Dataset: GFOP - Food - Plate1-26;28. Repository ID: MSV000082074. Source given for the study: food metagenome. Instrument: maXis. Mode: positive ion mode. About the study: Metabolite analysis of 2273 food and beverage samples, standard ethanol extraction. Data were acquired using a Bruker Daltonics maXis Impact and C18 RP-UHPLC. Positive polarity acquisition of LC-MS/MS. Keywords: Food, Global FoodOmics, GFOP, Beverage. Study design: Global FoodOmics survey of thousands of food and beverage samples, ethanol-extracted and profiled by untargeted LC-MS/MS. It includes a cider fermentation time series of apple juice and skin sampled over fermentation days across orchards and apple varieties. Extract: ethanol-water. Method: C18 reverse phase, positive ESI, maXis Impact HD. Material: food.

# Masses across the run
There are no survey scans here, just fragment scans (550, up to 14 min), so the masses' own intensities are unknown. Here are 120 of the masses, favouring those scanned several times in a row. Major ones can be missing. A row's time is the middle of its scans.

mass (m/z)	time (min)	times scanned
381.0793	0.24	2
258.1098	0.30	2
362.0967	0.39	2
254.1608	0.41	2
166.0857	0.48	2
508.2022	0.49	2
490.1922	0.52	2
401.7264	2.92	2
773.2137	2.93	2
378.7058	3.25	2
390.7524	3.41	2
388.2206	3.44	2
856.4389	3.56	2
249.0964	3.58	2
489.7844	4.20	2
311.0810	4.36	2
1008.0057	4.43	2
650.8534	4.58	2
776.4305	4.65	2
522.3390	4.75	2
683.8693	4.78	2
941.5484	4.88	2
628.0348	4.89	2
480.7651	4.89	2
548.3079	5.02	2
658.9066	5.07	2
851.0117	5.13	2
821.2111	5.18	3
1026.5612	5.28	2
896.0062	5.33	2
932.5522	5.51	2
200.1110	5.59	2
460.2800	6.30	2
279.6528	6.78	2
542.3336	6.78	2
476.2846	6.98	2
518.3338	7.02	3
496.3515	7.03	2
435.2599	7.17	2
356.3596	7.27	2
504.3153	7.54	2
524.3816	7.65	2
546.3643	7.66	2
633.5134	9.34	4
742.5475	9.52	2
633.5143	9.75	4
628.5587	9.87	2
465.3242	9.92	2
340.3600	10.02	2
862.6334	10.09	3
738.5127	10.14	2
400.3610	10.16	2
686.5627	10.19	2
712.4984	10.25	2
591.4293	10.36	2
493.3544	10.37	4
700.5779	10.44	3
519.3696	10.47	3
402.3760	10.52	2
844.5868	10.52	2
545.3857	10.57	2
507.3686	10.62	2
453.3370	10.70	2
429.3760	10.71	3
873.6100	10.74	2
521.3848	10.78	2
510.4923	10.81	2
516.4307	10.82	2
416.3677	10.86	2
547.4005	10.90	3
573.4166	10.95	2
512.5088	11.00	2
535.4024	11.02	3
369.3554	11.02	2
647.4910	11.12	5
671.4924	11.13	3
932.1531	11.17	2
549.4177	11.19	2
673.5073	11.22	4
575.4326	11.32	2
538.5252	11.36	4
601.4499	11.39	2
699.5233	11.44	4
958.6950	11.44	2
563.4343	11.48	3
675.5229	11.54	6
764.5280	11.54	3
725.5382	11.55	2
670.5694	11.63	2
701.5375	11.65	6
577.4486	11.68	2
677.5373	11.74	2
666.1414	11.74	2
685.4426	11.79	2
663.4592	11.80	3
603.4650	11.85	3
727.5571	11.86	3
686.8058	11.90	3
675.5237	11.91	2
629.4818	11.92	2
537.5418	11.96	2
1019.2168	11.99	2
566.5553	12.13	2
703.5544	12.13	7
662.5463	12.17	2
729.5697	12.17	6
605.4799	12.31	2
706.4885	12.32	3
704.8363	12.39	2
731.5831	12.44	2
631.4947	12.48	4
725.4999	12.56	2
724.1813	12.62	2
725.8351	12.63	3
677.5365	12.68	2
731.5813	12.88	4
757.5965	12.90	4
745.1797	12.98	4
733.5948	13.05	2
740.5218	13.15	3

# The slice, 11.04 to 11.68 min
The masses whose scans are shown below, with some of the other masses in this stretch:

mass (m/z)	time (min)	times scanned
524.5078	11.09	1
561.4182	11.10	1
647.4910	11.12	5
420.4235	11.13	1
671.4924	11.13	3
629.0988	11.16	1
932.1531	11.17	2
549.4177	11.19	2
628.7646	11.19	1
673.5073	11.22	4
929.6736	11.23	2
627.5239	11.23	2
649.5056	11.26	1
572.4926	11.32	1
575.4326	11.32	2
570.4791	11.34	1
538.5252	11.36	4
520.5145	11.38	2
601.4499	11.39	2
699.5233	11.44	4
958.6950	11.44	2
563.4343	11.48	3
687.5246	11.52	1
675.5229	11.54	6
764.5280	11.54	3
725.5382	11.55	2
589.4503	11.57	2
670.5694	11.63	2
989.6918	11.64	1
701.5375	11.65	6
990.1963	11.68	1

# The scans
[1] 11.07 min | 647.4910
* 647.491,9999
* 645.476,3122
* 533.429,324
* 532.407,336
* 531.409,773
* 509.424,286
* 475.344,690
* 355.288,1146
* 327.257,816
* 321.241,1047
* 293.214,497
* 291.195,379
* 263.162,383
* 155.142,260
Ion formula probably C37H68NaO7+. This scan alone may not settle the call.

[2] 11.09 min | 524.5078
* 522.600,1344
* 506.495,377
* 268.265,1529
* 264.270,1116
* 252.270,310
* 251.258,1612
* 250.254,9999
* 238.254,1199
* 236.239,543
Ion C33H66NO3+, likely [M+H]+ of C33H65NO3; structure open. Class: Sphingolipids.
Peak formulas, by exact mass: 268.265 C17H34NO+; 264.270 C18H34N+; 250.254 C17H32N+; 238.254 C16H32N+; 236.239 C16H30N+

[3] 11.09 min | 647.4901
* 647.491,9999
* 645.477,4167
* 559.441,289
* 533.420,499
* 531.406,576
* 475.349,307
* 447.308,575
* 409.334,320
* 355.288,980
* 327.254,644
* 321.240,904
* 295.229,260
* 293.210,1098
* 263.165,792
Ion formula probably C37H68NaO7+. This scan alone may not settle the call.

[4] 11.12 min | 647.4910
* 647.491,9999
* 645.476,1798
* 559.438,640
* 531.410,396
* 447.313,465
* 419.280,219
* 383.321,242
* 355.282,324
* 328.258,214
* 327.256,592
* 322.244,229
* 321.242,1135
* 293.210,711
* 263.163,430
Ion formula probably C37H68NaO7+. This scan alone may not settle the call.
Peak formulas, by exact mass: 647.491 C37H68NaO7+ precursor; 559.438 C35H59O5+; 419.280 C23H40NaO5+

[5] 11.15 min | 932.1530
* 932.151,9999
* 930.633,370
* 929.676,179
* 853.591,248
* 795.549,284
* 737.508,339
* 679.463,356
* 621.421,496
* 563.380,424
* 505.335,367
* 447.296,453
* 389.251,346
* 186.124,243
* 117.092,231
Small ions: 117.092 C6H13O2+.

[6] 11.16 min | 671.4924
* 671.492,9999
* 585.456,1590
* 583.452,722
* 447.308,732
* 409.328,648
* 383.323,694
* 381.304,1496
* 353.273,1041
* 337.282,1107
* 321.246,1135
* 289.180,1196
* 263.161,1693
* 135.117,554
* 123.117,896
Small ions: 135.117 C10H15+, 123.117 C9H15+.

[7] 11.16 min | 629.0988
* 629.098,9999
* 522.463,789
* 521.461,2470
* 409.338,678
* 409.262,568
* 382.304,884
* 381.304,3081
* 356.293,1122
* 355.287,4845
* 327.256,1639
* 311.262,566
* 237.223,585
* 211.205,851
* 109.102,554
Small ions: 109.102 C8H13+.

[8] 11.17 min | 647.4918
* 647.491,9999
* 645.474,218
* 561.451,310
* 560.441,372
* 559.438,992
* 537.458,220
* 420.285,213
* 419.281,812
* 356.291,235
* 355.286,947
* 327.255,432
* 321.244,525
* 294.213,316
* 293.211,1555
Ion formula probably C37H68NaO7+.
Peak formulas, by exact mass: 647.491 C37H68NaO7+ precursor; 559.438 C35H59O5+; 355.286 C21H39O4+; 327.255 C19H35O4+; 321.244 C20H33O3+

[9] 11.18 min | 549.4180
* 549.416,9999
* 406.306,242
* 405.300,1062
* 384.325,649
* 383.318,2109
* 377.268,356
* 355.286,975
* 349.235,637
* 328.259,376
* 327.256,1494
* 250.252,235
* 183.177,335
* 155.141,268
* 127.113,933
Ion formula probably C31H58NaO6+.
Peak formulas, by exact mass: 549.416 C31H58NaO6+ precursor; 405.300 C23H42NaO4+; 383.318 C23H43O4+; 377.268 C21H38NaO4+; 355.286 C21H39O4+; 349.235 C19H34NaO4+; 127.113 C8H15O+

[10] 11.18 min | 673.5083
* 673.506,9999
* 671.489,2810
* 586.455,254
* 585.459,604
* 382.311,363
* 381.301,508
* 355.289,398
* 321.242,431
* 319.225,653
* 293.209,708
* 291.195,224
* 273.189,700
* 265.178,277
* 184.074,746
Ion formula probably C39H70NaO7+. This scan alone may not settle the call.

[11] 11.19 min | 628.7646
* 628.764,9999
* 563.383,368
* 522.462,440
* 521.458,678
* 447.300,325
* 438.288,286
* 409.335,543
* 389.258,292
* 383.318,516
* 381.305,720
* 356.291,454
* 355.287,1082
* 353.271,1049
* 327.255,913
Unassigned.

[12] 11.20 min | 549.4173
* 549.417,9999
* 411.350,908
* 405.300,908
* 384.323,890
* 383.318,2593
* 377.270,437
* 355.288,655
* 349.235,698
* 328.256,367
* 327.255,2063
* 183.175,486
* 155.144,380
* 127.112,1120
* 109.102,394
Ion formula probably C31H58NaO6+.
Peak formulas, by exact mass: 549.417 C31H58NaO6+ precursor; 405.300 C23H42NaO4+; 383.318 C23H43O4+; 349.235 C19H34NaO4+; 327.255 C19H35O4+; 183.175 C12H23O+; 155.144 C10H19O+; 127.112 C8H15O+; 109.102 C8H13+

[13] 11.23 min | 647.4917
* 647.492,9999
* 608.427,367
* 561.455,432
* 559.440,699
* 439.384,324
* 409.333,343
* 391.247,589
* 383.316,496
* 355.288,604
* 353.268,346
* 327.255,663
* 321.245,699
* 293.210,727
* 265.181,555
No confident match or formula.

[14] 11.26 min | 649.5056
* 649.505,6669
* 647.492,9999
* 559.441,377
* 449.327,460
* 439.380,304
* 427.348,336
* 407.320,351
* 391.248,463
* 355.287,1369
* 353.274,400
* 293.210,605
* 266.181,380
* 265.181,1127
Ion formula probably C37H70NaO7+. Another ion of the same compound would help confirm this.

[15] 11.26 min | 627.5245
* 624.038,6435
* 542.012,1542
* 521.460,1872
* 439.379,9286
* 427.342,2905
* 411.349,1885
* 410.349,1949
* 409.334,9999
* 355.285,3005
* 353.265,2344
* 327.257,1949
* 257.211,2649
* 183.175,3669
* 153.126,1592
Ion formula probably C37H71O7+.
Peak formulas, by exact mass: 521.460 C33H61O4+; 439.379 C27H51O4+; 427.342 C25H47O5+; 411.349 C25H47O4+; 409.334 C25H45O4+; 355.285 C21H39O4+; 257.211 C15H29O3+; 183.175 C12H23O+; 153.126 C10H17O+

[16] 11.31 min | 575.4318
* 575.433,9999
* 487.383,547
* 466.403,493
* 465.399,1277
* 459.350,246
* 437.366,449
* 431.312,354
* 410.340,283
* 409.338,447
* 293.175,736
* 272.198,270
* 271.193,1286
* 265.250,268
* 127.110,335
Composition C33H60NaO6+; not identified further. This scan alone may not settle the call.

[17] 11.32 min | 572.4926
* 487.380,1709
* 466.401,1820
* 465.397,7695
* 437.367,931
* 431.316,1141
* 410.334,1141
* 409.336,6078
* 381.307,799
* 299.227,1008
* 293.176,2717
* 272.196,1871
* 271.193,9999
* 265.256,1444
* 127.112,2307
Ion formula probably C33H66NO6+. This scan alone may not settle the call.

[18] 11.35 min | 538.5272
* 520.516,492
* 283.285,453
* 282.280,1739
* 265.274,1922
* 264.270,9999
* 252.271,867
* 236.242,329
Tentative formulas, best first: C33H68N3O2+, score 0.09.

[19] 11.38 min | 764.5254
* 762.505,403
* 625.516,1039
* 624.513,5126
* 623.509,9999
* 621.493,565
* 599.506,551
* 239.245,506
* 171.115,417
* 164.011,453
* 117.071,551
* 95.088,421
Level 3: PE 38:6 | C43H74NO8P | [M+H]+. Only the total of carbons and double bonds is known.
Peak formulas, by exact mass: 599.506 C39H67O4+; 171.115 C13H15+; 164.011 C4H7NO4P+; 117.071 C9H9+

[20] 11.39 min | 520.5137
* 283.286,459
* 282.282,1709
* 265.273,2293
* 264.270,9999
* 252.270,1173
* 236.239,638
C34H67NO3, seen as [M+H-H2O]+: Cer 18:1;O2/16:0. Compound class: ceramide.
Peak formulas, by exact mass: 264.270 C18H34N+; 252.270 C17H34N+

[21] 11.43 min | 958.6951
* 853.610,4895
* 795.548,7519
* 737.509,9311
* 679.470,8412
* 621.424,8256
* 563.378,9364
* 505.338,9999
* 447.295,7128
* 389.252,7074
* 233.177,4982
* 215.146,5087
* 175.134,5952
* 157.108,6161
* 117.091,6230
No annotation.

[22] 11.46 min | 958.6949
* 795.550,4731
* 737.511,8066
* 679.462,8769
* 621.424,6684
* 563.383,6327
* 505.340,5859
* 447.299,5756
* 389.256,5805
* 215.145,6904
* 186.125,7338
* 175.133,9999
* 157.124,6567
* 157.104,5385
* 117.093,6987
Small ions: 157.124 C9H17O2+.

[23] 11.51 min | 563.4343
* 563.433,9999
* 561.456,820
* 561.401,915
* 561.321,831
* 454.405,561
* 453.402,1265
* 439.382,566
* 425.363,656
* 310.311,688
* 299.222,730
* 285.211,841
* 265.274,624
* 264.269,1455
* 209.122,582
Ion formula probably C35H60KN2O+. Another ion of the same compound would help confirm this.

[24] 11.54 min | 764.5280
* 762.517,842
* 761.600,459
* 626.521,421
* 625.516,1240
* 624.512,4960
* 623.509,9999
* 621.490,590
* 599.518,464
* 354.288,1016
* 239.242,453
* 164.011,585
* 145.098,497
Composition C43H75NO8P+; not identified further.

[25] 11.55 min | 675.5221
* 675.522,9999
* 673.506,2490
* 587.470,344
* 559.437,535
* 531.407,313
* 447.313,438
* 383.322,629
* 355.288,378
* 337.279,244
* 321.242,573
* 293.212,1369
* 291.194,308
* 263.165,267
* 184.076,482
Ion formula probably C39H72NaO7+. This scan alone may not settle the call.

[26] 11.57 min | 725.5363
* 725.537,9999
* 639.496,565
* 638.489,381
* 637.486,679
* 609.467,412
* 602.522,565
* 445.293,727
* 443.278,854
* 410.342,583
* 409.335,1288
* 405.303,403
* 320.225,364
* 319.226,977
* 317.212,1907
Ion C43H74NaO7+, likely [M+Na]+ of C43H74O7; structure open.
Peak formulas, by exact mass: 725.537 C43H74NaO7+ precursor; 405.303 C25H41O4+; 317.212 C20H29O3+

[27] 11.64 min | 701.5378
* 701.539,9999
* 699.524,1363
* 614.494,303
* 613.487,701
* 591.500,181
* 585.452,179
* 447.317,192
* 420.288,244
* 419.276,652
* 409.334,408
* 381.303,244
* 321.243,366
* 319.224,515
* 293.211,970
Ion formula probably C41H74NaO7+. This scan alone may not settle the call.
Peak formulas, by exact mass: 701.539 C41H74NaO7+ precursor; 613.487 C39H65O5+; 585.452 C35H62NaO5+; 409.334 C25H45O4+; 381.303 C23H41O4+; 321.243 C20H33O3+

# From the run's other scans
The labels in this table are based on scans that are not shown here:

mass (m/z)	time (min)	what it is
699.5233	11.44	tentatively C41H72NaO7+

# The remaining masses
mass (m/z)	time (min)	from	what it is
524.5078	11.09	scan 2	probably C33H65NO3 [M+H]+
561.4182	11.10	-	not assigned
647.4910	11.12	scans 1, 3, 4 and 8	tentatively C37H68NaO7+
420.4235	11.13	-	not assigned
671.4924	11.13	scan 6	not assigned
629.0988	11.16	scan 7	not assigned
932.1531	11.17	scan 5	not assigned
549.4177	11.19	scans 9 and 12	tentatively C31H58NaO6+
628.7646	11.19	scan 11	not assigned
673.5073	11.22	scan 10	tentatively C39H70NaO7+
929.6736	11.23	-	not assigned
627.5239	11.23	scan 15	tentatively C37H71O7+
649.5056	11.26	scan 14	tentatively C37H70NaO7+
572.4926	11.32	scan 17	tentatively C33H66NO6+
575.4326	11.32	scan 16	probably C33H60NaO6+
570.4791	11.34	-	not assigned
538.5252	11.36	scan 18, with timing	probably [M+H]+ of the molecule that gives 520.5145 (putatively Cer 18:1;O2/16:0)
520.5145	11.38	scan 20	putatively Cer 18:1;O2/16:0, C34H67NO3 [M+H-H2O]+
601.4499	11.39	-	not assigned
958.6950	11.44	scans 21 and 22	not assigned
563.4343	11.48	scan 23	tentatively C35H60KN2O+
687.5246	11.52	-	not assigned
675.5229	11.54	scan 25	tentatively C39H72NaO7+
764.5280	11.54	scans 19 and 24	PE 38:6, C43H74NO8P [M+H]+
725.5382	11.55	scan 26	probably C43H74O7 [M+Na]+
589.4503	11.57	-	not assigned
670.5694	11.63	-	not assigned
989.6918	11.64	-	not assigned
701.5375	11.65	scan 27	tentatively C41H74NaO7+
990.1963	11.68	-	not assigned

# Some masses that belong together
- At 11.38 min, 2 masses probably come from one molecule, putatively Cer 18:1;O2/16:0 (C34H67NO3): 520.5145 [M+H-H2O]+ and 538.5252 [M+H]+.